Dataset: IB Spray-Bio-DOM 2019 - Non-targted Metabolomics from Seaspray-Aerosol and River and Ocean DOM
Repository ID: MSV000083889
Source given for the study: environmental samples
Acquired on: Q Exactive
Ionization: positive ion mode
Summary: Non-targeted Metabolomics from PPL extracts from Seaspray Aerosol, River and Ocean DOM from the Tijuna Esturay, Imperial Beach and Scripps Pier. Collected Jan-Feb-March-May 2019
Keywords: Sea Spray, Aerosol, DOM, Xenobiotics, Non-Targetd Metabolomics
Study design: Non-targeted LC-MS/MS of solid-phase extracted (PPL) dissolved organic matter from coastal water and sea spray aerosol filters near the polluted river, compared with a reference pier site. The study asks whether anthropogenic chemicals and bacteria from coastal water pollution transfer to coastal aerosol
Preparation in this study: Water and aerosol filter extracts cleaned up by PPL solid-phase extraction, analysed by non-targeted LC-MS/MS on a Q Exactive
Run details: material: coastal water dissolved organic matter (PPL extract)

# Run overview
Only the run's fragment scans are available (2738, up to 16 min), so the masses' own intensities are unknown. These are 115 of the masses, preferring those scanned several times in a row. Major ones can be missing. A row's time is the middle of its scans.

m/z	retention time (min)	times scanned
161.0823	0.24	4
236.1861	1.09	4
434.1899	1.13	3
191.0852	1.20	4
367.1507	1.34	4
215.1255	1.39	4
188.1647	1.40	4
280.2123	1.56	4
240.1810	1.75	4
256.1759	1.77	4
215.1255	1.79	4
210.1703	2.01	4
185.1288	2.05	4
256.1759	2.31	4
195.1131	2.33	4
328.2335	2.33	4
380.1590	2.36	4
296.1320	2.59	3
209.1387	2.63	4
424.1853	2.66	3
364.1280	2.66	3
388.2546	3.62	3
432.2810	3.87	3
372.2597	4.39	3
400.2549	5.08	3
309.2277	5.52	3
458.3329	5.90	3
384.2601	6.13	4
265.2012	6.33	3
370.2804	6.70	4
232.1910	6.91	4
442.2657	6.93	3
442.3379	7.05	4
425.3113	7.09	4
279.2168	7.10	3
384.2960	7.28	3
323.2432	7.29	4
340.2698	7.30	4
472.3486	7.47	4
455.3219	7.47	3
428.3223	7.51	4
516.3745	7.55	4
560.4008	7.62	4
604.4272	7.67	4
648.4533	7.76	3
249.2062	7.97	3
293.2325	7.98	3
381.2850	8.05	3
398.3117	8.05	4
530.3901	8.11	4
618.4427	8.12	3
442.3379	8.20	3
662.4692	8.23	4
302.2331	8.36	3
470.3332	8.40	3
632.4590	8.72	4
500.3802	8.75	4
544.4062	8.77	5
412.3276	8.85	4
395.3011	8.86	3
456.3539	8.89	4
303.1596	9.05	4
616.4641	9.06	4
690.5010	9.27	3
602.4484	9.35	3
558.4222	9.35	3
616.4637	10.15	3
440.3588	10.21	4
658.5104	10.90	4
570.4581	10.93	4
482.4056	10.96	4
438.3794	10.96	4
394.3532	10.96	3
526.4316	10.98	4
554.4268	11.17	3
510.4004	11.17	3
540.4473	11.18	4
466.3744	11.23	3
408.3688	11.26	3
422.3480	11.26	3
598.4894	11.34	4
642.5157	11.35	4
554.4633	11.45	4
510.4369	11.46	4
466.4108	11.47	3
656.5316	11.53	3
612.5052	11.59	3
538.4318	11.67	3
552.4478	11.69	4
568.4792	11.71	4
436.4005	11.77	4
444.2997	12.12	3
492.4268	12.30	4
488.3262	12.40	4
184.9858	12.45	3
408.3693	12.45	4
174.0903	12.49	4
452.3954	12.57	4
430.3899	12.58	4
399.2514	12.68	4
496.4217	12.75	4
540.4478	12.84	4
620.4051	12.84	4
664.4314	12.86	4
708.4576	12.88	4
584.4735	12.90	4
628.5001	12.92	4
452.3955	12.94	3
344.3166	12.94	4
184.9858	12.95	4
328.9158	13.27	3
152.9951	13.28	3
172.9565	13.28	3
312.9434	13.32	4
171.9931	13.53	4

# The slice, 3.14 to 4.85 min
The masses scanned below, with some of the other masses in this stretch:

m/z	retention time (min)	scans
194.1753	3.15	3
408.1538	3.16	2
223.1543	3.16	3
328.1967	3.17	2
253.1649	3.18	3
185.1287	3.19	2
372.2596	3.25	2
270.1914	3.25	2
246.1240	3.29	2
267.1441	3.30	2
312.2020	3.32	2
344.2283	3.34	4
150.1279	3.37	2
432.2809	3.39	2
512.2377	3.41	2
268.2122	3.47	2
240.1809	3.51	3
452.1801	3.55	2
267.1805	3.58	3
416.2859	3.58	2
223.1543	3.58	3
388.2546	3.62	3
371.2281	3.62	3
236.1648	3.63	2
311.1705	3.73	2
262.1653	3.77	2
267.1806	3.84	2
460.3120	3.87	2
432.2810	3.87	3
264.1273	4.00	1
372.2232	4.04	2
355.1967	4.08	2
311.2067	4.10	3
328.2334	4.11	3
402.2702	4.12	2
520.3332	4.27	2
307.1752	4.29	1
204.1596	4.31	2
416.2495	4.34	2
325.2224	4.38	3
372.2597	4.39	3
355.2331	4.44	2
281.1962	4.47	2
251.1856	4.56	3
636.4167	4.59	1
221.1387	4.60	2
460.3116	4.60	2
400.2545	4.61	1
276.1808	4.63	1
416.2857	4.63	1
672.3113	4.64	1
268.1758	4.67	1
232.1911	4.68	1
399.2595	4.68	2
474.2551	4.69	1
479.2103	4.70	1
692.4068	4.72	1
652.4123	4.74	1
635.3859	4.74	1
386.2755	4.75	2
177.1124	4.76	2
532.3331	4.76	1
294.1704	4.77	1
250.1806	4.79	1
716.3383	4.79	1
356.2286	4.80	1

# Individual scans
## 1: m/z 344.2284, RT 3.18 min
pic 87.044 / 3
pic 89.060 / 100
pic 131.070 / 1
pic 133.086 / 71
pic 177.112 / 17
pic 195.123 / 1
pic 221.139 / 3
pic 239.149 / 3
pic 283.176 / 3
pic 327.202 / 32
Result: Tentatively heptaethylene glycol, OCCOCCOCCOCCOCCOCCOCCO (C14H30O8, [M+NH4]+). Estimated probability 0.56. Likely class: Organooxygen compounds.
Structure candidates for C14H30O8 [M+NH4]+, most likely first: heptaethylene glycol, OCCOCCOCCOCCOCCOCCOCCO, p=0.56; none of these, p=0.44
Fragment ions: 327.202 C14H31O8+ loss of NH3; 177.112 C8H17O4+; 89.060 C4H9O2+

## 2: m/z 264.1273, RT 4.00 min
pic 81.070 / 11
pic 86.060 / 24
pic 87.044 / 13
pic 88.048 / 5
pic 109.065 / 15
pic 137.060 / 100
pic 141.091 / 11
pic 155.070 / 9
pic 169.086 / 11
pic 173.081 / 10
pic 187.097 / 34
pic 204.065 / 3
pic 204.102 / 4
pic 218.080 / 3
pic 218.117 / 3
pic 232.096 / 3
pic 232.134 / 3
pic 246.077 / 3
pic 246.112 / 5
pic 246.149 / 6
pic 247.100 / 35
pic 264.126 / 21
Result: Neutral losses: NH3 to 247.100. Formula candidates: C11H22NO4S+ 0.69. If C11H22NO4S+: assigned ions: 247.100 C11H19O4S+, 187.097 C9H15O4+, 173.081 C8H13O4+, 169.086 C9H13O3+, 155.070 C8H11O3+, 141.091 C8H13O2+, 137.060 C8H9O2+, 109.065 C7H9O+, 87.044 C4H7O2+, 86.060 C4H8NO+, 81.070 C6H9+. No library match.

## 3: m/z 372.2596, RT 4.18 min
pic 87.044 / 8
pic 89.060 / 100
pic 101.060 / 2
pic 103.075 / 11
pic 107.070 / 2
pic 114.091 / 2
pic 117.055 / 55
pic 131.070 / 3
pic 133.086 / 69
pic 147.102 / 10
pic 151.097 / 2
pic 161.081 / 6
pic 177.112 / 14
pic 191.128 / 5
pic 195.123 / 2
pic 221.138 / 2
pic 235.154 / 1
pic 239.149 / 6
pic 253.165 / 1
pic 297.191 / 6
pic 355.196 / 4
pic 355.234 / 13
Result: Likely formula C16H34O8 ([M+NH4]+, ion C16H38NO8+). Estimated probability 0.90.
Fragment ions: 355.234 C16H35O8+ loss of NH3; 297.191 C13H29O7+ loss of C3H9NO; 239.149 C10H23O6+ loss of C6H15NO2; 191.128 C9H19O4+; 177.112 C8H17O4+; 161.081 C7H13O4+; 147.102 C7H15O3+; 117.055 C5H9O3+; 103.075 C5H11O2+; 89.060 C4H9O2+; 87.044 C4H7O2+

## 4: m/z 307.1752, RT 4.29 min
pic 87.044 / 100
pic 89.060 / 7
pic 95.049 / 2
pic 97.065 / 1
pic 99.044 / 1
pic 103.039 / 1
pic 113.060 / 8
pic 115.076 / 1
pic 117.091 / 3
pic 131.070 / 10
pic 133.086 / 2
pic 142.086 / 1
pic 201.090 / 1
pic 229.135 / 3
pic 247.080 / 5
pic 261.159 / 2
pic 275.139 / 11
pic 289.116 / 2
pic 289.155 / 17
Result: Ion formula probably C14H27O7+. Possibly formed in the source. Estimated probability 0.88.
Fragment ions: 131.070 C6H11O3+ loss of C8H16O4; 113.060 C6H9O2+ loss of C8H18O5; 89.060 C4H9O2+; 87.044 C4H7O2+

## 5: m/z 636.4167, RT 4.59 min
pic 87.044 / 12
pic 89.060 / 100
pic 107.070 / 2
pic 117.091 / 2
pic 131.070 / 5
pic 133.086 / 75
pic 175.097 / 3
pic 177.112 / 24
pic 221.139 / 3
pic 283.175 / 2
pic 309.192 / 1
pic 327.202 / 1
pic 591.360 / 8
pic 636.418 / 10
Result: Likely formula C28H58O14 ([M+NH4]+, ion C28H62NO14+). Estimated probability 0.94. Likely class: Organooxygen compounds.
Structure candidates for C28H58O14 [M+NH4]+, most likely first: CCOCCOCCOCCOCCOCCOCCOCCOCCOCCOCCOCCOCCOCCO, p=0.19; OCCOCCOCCOCCOCCOCCOCCCCOCCOCCOCCOCCOCCOCCO (in silico), p=0.13; none of these, p=0.68
Fragment ions: 636.418 precursor; 591.360 C26H55O14+ loss of C2H7N; 177.112 C8H17O4+; 131.070 C6H11O3+; 89.060 C4H9O2+; 87.044 C4H7O2+

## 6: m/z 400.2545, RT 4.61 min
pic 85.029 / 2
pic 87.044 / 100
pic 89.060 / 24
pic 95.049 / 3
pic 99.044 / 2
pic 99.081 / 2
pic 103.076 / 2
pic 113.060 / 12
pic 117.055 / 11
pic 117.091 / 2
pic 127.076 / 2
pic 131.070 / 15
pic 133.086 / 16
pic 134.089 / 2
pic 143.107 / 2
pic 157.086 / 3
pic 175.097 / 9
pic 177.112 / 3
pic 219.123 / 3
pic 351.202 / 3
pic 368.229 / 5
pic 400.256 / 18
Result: Likely formula C17H34O9 ([M+NH4]+, ion C17H38NO9+). Estimated probability 0.95.
Fragment ions: 400.256 precursor; 368.229 C16H34NO8+ loss of CH4O; 175.097 C8H15O4+; 131.070 C6H11O3+; 117.055 C5H9O3+; 113.060 C6H9O2+; 89.060 C4H9O2+; 87.044 C4H7O2+

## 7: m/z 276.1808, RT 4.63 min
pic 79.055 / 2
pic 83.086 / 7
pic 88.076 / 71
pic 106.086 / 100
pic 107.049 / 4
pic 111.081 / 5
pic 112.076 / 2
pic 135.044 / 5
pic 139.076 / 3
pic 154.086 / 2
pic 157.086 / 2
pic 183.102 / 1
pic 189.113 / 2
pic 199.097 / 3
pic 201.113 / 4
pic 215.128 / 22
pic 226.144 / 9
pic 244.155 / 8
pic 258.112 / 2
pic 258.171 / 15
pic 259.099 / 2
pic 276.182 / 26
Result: Likely formula C13H25NO5 ([M+H]+, ion C13H26NO5+). Estimated probability 0.99.
Fragment ions: 276.182 precursor; 258.171 C13H24NO4+ loss of H2O; 244.155 C12H22NO4+ loss of CH4O; 226.144 C12H20NO3+; 215.128 C11H19O4+ loss of C2H7NO; 135.044 C8H7O2+; 111.081 C7H11O+ loss of C6H15NO4; 106.086 C4H12NO2+ loss of C9H14O3; 88.076 C4H10NO+ loss of C9H16O4; 83.086 C6H11+ loss of C7H15NO5

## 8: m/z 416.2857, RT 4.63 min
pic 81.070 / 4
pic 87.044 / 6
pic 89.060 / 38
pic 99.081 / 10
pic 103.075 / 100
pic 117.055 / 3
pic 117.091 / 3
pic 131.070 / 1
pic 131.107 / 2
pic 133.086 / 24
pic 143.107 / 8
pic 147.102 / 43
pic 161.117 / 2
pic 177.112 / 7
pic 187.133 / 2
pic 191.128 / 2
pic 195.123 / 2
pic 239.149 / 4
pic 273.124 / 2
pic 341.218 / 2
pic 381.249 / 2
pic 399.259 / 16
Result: Likely formula C18H38O9 ([M+NH4]+, ion C18H42NO9+). Estimated probability 0.99. Likely class: Organooxygen compounds.
Structure candidates for C18H38O9 [M+NH4]+, most likely first: COCCOCCOCCOCCOCCOCCOCCOCCOC, p=0.17; CC(O)COC(C)COCCOCCOCCOCCOCCOCCO (in silico), p=0.09; COCCOCCOCCOCCOCCOCCCOCCOCCO, p=0.03; none of these, p=0.71
Fragment ions: 399.259 C18H39O9+ loss of NH3; 239.149 C10H23O6+ loss of C8H19NO3; 177.112 C8H17O4+; 147.102 C7H15O3+; 143.107 C8H15O2+; 103.075 C5H11O2+; 99.081 C6H11O+; 89.060 C4H9O2+; 87.044 C4H7O2+; 81.070 C6H9+

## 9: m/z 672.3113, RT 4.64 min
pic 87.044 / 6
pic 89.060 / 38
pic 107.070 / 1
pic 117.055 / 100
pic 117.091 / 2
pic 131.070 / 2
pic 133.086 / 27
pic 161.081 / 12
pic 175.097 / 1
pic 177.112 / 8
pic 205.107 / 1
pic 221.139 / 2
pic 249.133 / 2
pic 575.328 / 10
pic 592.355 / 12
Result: Neutral losses: SO3 to 592.355. Low-mass fragments fit 161.081 C7H13O4+, 117.055 C5H9O3+, 89.060 C4H9O2+, 87.044 C4H7O2+. Commonly read as 89.060 (polyethylene glycol unit), though other structures fit. Formula candidates: C25H54NO17S+ 0.09. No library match.

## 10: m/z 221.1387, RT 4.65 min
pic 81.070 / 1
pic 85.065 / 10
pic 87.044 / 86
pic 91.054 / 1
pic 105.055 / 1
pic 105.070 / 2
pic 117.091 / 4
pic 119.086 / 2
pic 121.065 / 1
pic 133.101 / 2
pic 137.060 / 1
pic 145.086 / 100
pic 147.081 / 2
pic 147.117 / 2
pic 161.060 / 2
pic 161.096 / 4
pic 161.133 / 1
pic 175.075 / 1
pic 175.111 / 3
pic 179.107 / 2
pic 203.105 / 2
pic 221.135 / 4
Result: Likely formula C10H20O5 ([M+H]+, ion C10H21O5+). Estimated probability 0.98.
Fragment ions: 145.086 C7H13O3+ loss of C3H8O2; 87.044 C4H7O2+ loss of C6H14O3; 85.065 C5H9O+ loss of C5H12O4

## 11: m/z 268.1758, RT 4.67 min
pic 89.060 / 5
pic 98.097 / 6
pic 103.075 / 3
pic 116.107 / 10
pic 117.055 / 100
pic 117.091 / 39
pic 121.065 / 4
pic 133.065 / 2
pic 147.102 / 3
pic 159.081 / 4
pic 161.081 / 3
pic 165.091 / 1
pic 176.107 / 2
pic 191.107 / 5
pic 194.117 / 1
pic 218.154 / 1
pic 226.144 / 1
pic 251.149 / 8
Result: Ion formula C11H26NO6+; adduct and structure open. Estimated probability 1.00. Likely class: Carboxylic acids and derivatives.
Fragment ions: 251.149 C11H23O6+ loss of NH3; 117.091 C6H13O2+ loss of C5H13NO4; 117.055 C5H9O3+; 89.060 C4H9O2+ loss of C7H17NO4

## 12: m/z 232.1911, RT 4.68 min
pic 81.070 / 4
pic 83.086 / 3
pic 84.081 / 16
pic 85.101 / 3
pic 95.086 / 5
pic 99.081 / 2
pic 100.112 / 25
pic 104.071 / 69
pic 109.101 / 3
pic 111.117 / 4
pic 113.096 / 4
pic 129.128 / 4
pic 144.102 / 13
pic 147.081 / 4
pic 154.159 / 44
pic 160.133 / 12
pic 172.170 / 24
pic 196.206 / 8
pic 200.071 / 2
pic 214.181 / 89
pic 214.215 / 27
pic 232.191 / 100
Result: Likely formula C12H25NO3 ([M+H]+, ion C12H26NO3+). Estimated probability 0.92. Likely class: Carboxylic acids and derivatives.
Fragment ions: 232.191 precursor; 214.181 C12H24NO2+ loss of H2O; 172.170 C10H22NO+ loss of C2H4O2; 160.133 C8H18NO2+ loss of C4H8O; 154.159 C10H20N+ loss of C2H6O3; 144.102 C7H14NO2+ loss of C5H12O; 129.128 C8H17O+ loss of C4H9NO2; 113.096 C7H13O+ loss of C5H13NO2; 111.117 C8H15+ loss of C4H11NO3; 104.071 C4H10NO2+ loss of C8H16O; 100.112 C6H14N+ loss of C6H12O3; 95.086 C7H11+; 84.081 C5H10N+ loss of C7H16O3; 81.070 C6H9+

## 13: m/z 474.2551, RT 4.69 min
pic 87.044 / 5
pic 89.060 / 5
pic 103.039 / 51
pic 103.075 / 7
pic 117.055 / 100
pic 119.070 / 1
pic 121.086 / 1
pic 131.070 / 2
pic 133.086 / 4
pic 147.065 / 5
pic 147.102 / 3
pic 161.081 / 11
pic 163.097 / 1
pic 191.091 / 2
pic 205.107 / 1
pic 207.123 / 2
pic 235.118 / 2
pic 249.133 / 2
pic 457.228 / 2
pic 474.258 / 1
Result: [M+NH4]+ of C19H36O12, probably COC(=O)COCCOCCOCCOCCOCCOCCOCCOCC(=O)O. Estimated probability 0.72. Likely class: Carboxylic acids and derivatives.
Structure candidates for C19H36O12 [M+NH4]+, most likely first: COC(=O)COCCOCCOCCOCCOCCOCCOCCOCC(=O)O, p=0.72; none of these, p=0.28
Fragment ions: 474.258 precursor; 161.081 C7H13O4+; 147.065 C6H11O4+; 117.055 C5H9O3+; 103.075 C5H11O2+; 103.039 C4H7O3+; 89.060 C4H9O2+; 87.044 C4H7O2+

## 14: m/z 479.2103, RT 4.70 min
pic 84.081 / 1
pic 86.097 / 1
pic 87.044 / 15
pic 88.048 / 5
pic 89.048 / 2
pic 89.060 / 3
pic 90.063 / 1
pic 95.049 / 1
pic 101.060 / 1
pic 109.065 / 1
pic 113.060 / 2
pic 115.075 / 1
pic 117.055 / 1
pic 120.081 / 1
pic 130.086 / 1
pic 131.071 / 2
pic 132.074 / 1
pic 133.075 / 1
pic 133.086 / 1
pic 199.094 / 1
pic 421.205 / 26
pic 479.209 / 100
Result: Elutes with scan 13, and the two masses fit one molecule, C19H36O12, as [M+NH4]+ there and [M+Na]+ here. That would make the ion C19H36NaO12+.
Fragment ions: 479.209 precursor; 421.205 C17H34NaO10+ loss of C2H2O2; 199.094 C8H16NaO4+; 131.071 C6H11O3+; 113.060 C6H9O2+; 95.049 C6H7O+; 89.060 C4H9O2+; 87.044 C4H7O2+

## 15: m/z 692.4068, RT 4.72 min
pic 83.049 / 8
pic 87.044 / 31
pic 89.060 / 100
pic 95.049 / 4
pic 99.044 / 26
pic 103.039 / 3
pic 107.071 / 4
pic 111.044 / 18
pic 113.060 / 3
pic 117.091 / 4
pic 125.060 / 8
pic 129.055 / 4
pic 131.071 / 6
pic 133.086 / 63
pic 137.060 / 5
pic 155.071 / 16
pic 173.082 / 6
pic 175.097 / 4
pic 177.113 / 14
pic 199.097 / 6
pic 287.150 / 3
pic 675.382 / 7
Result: Likely formula C30H58O16 ([M+NH4]+, ion C30H62NO16+). Estimated probability 0.98.
Fragment ions: 675.382 C30H59O16+ loss of NH3; 199.097 C10H15O4+; 177.113 C8H17O4+; 173.082 C8H13O4+; 155.071 C8H11O3+; 137.060 C8H9O2+; 131.071 C6H11O3+; 129.055 C6H9O3+; 125.060 C7H9O2+; 111.044 C6H7O2+; 99.044 C5H7O2+; 95.049 C6H7O+; 89.060 C4H9O2+; 87.044 C4H7O2+; 83.049 C5H7O+

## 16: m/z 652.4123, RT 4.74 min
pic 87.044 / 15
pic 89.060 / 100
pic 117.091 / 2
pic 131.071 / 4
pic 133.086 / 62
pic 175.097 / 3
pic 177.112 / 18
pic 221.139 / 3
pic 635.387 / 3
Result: Level 3: C28H58O15 | [M+NH4]+ | HO-PEG14-OH or isomer | OCCOCCOCCOCCOCCOCCOCCOCCOCCOCCOCCOCCOCCOCCO.
Fragment ions: 635.387 C28H59O15+ loss of NH3; 221.139 C10H21O5+; 177.112 C8H17O4+; 175.097 C8H15O4+; 131.071 C6H11O3+; 117.091 C6H13O2+; 89.060 C4H9O2+; 87.044 C4H7O2+

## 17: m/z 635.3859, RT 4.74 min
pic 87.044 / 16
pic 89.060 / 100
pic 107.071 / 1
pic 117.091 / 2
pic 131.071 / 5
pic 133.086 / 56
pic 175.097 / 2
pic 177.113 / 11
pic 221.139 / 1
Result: Comes out with scan 16, and the two masses fit one molecule, C28H58O15, as [M+NH4]+ there and [M+H]+ here. [M+H]+ of C28H58O15, probably HO-PEG14-OH, OCCOCCOCCOCCOCCOCCOCCOCCOCCOCCOCCOCCOCCOCCO. Estimated probability 0.83. Likely class: Organooxygen compounds.
Structure candidates for C28H58O15 [M+H]+, most likely first: HO-PEG14-OH, OCCOCCOCCOCCOCCOCCOCCOCCOCCOCCOCCOCCOCCOCCO, p=0.83; none of these, p=0.17
Fragment ions: 177.113 C8H17O4+; 131.071 C6H11O3+; 89.060 C4H9O2+; 87.044 C4H7O2+

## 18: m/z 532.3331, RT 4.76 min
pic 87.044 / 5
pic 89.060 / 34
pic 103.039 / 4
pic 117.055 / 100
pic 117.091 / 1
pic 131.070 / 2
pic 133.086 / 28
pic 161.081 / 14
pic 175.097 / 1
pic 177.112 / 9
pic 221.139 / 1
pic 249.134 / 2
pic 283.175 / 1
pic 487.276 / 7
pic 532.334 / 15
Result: Likely formula C23H46O12 ([M+NH4]+, ion C23H50NO12+). Estimated probability 0.99. Likely class: Carboxylic acids and derivatives.
Fragment ions: 532.334 precursor; 487.276 C21H43O12+ loss of C2H7N; 177.112 C8H17O4+; 161.081 C7H13O4+; 117.055 C5H9O3+; 89.060 C4H9O2+; 87.044 C4H7O2+

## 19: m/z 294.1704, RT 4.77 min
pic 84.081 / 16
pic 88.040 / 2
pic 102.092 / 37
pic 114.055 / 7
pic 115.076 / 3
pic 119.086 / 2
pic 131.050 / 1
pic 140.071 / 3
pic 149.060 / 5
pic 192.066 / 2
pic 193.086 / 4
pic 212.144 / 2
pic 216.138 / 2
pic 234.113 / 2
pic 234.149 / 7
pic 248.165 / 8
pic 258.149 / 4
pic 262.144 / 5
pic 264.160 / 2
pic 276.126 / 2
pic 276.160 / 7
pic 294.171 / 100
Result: Ion formula C16H24NO4+; adduct and structure open. Estimated probability 1.00.
Fragment ions: 294.171 precursor; 276.160 C16H22NO3+ loss of H2O; 264.160 C15H22NO3+ loss of CH2O; 262.144 C15H20NO3+ loss of CH4O; 258.149 C16H20NO2+ loss of 2 H2O; 248.165 C15H22NO2+ loss of CH2O2; 234.149 C14H20NO2+ loss of C2H4O2; 234.113 C13H16NO3+ loss of C3H8O; 216.138 C14H18NO+ loss of C2H6O3; 212.144 C15H18N+; 193.086 C11H13O3+ loss of C5H11NO; 192.066 C10H10NO3+ loss of C6H14O; 149.060 C9H9O2+ loss of C7H15NO2; 140.071 C7H10NO2+ loss of C9H14O2; 131.050 C9H7O+ loss of C7H17NO3; 119.086 C9H11+ loss of C7H13NO4; 115.076 C6H11O2+ loss of C10H13NO2; 114.055 C5H8NO2+ loss of C11H16O2; 102.092 C5H12NO+ loss of C11H12O3; 88.040 C3H6NO2+; 84.081 C5H10N+

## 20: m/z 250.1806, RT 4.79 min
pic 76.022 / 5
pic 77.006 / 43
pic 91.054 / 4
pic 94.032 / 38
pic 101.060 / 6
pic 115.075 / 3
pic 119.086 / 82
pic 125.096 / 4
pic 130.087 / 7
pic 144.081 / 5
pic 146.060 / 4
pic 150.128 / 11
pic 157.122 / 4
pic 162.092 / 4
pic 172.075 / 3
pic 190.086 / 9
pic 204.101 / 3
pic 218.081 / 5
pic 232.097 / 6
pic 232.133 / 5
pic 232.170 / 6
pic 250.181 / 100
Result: Likely formula C15H23NO2 ([M+H]+, ion C15H24NO2+). Estimated probability 0.95.
Fragment ions: 250.181 precursor; 232.170 C15H22NO+ loss of H2O; 162.092 C10H12NO+ loss of C5H12O; 157.122 C9H17O2+ loss of C6H7N; 150.128 C10H16N+ loss of C5H8O2; 130.087 C6H12NO2+ loss of C9H12; 125.096 C8H13O+ loss of C7H11NO; 119.086 C9H11+ loss of C6H13NO2; 115.075 C6H11O2+ loss of C9H13N; 101.060 C5H9O2+ loss of C10H15N; 91.054 C7H7+ loss of C8H17NO2

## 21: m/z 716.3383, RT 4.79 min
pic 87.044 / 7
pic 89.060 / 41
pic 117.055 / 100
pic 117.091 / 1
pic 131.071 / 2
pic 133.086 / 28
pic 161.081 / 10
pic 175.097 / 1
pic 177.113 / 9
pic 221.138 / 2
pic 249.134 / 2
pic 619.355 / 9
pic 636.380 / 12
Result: Neutral losses: SO3 to 636.380. Low-mass fragments fit 161.081 C7H13O4+, 117.055 C5H9O3+, 89.060 C4H9O2+, 87.044 C4H7O2+. Commonly read as 89.060 (polyethylene glycol unit), though other structures fit. Formula candidates: C27H58NO18S+ 0.08. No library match.

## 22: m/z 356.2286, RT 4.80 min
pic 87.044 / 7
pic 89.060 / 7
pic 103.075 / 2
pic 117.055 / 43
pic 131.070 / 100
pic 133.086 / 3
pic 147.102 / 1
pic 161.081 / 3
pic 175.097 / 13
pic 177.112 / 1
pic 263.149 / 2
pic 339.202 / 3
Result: Likely formula C15H30O8 ([M+NH4]+, ion C15H34NO8+). Estimated probability 0.99. Likely class: Carboxylic acids and derivatives.
Structure candidates for C15H30O8 [M+NH4]+, most likely first: COCCOCCOCCOCCOCCOCCC(=O)OC, p=0.11; CCOC(=O)COCCOCCOCCOCCOCCOC, p=0.03; none of these, p=0.86
Fragment ions: 175.097 C8H15O4+; 131.070 C6H11O3+; 117.055 C5H9O3+; 89.060 C4H9O2+; 87.044 C4H7O2+

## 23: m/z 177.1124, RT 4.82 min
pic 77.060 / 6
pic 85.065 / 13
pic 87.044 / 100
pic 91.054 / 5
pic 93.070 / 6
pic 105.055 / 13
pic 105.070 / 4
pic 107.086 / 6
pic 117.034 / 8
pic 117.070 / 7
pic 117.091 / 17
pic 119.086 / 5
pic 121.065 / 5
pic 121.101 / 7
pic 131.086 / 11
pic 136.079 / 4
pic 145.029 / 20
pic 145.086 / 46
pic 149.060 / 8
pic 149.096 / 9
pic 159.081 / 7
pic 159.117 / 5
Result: Likely formula C8H16O4 ([M+H]+, ion C8H17O4+). Estimated probability 0.95.
Fragment ions: 145.086 C7H13O3+ loss of CH4O; 117.091 C6H13O2+ loss of C2H4O2; 105.070 C8H9+; 105.055 C4H9O3+ loss of C4H8O; 93.070 C7H9+; 91.054 C7H7+; 87.044 C4H7O2+ loss of C4H10O2; 85.065 C5H9O+ loss of C3H8O3; 77.060 C3H9O2+ loss of C5H8O2

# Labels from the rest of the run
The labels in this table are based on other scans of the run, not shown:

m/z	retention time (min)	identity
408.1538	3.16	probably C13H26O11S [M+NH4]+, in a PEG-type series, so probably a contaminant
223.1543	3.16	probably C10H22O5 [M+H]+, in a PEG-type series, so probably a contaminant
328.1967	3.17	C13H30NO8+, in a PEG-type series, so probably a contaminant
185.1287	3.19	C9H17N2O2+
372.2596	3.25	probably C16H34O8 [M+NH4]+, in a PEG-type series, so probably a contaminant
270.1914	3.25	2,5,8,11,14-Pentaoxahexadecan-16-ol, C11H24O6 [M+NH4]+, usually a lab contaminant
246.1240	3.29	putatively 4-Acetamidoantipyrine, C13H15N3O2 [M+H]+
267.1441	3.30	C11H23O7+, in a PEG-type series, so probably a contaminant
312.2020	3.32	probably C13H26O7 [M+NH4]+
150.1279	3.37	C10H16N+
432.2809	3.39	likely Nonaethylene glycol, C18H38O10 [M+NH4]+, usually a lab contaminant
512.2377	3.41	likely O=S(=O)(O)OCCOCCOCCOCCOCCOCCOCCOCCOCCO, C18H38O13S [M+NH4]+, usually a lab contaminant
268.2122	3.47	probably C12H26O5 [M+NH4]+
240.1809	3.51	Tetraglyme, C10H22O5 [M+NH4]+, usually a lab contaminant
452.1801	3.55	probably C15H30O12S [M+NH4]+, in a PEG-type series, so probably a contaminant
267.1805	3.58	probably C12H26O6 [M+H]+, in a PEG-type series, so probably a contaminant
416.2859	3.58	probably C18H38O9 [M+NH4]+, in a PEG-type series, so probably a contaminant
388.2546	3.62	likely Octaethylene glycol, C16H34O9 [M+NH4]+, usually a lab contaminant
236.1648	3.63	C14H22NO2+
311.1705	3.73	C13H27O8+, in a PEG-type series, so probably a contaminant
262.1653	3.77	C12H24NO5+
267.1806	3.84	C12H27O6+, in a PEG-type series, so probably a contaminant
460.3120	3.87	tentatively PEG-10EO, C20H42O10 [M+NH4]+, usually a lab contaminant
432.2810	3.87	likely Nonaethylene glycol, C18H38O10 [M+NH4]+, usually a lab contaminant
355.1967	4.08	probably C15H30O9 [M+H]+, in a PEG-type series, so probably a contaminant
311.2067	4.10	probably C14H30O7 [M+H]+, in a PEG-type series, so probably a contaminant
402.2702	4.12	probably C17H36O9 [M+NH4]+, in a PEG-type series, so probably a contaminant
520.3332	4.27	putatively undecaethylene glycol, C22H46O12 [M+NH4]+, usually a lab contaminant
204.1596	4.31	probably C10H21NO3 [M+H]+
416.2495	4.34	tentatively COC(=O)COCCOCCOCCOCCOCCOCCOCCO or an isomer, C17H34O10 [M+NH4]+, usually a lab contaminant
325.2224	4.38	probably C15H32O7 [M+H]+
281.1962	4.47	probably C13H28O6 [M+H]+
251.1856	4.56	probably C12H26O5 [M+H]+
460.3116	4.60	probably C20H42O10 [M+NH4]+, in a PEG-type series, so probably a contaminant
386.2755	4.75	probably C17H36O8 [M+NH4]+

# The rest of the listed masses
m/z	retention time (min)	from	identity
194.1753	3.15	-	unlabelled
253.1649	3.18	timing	probably [M+H]+ of the molecule that gives 270.1914 (2,5,8,11,14-Pentaoxahexadecan-16-ol), usually a lab contaminant
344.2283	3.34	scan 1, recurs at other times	tentatively heptaethylene glycol, C14H30O8 [M+NH4]+, usually a lab contaminant (perhaps background, or a peak's tail)
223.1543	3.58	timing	probably [M+H]+ of the molecule that gives 240.1809 (Tetraglyme), usually a lab contaminant
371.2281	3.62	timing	probably [M+H]+ of the molecule that gives 388.2546 (likely Octaethylene glycol), usually a lab contaminant
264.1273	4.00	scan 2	unlabelled
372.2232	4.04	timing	probably [M+NH4]+ of the molecule that gives 355.1967 (C15H30O9), in a PEG-type series, so probably a contaminant
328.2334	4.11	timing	probably [M+NH4]+ of the molecule that gives 311.2067 (C14H30O7), in a PEG-type series, so probably a contaminant
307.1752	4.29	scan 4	tentatively C14H27O7+
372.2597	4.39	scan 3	probably C16H34O8 [M+NH4]+, in a PEG-type series, so probably a contaminant
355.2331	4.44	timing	probably [M+H]+ of the molecule that gives 372.2597 (C16H34O8), in a PEG-type series, so probably a contaminant
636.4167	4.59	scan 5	probably C28H58O14 [M+NH4]+, in a PEG-type series, so probably a contaminant
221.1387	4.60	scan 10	probably C10H20O5 [M+H]+, in a PEG-type series, so probably a contaminant
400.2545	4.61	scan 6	probably C17H34O9 [M+NH4]+, in a PEG-type series, so probably a contaminant
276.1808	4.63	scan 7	probably C13H25NO5 [M+H]+
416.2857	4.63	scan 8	probably C18H38O9 [M+NH4]+, in a PEG-type series, so probably a contaminant
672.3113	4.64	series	probably an ethoxylated polymer, one of a series 44.026 Da apart in neutral mass
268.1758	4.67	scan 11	C11H26NO6+, in a PEG-type series, so probably a contaminant
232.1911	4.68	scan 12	probably C12H25NO3 [M+H]+
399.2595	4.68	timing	probably [M+H]+ of the molecule that gives 416.2857 (C18H38O9), in a PEG-type series, so probably a contaminant
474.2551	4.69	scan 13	likely COC(=O)COCCOCCOCCOCCOCCOCCOCCOCC(=O)O, C19H36O12 [M+NH4]+, usually a lab contaminant
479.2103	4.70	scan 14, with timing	probably [M+Na]+ of the molecule that gives 474.2551 (likely COC(=O)COCCOCCOCCOCCOCCOCCOCCOCC(=O)O), usually a lab contaminant
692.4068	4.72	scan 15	probably C30H58O16 [M+NH4]+
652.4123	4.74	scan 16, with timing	probably [M+NH4]+ of the molecule that gives 635.3859 (likely HO-PEG14-OH), usually a lab contaminant
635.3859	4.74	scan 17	likely HO-PEG14-OH, C28H58O15 [M+H]+, usually a lab contaminant
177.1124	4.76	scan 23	probably C8H16O4 [M+H]+, in a PEG-type series, so probably a contaminant
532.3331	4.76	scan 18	probably C23H46O12 [M+NH4]+, in a PEG-type series, so probably a contaminant
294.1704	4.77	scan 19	C16H24NO4+
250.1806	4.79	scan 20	probably C15H23NO2 [M+H]+
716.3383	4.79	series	probably an ethoxylated polymer, one of a series 44.026 Da apart in neutral mass
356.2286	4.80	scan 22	probably C15H30O8 [M+NH4]+, in a PEG-type series, so probably a contaminant

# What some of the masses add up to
- At 3.25 min, 2 masses probably come from one molecule, 2,5,8,11,14-Pentaoxahexadecan-16-ol (C11H24O6), usually a lab contaminant: 270.1914 [M+NH4]+ and 253.1649 [M+H]+.
- At 3.51 min, 2 masses probably come from one molecule, Tetraglyme (C10H22O5), usually a lab contaminant: 240.1809 [M+NH4]+ and 223.1543 [M+H]+.
- At 3.62 min, 2 masses probably come from one molecule, likely Octaethylene glycol (C16H34O9), usually a lab contaminant: 388.2546 [M+NH4]+ and 371.2281 [M+H]+.
- At 4.08 min, 2 masses probably come from one molecule, C15H30O9, in a PEG-type series, so probably a contaminant: 355.1967 [M+H]+ and 372.2232 [M+NH4]+.
- At 4.10 min, 2 masses probably come from one molecule, C14H30O7, in a PEG-type series, so probably a contaminant: 311.2067 [M+H]+ and 328.2334 [M+NH4]+.
- At 4.39 min, 2 masses probably come from one molecule, C16H34O8, in a PEG-type series, so probably a contaminant: 372.2597 [M+NH4]+ and 355.2331 [M+H]+.
- At 4.63 min, 2 masses probably come from one molecule, C18H38O9, in a PEG-type series, so probably a contaminant: 416.2857 [M+NH4]+ and 399.2595 [M+H]+.
- At 4.69 min, 2 masses probably come from one molecule, likely COC(=O)COCCOCCOCCOCCOCCOCCOCCOCC(=O)O (C19H36O12), usually a lab contaminant: 474.2551 [M+NH4]+ and 479.2103 [M+Na]+.
- At 4.74 min, 2 masses probably come from one molecule, likely HO-PEG14-OH (C28H58O15), usually a lab contaminant: 635.3859 [M+H]+ and 652.4123 [M+NH4]+.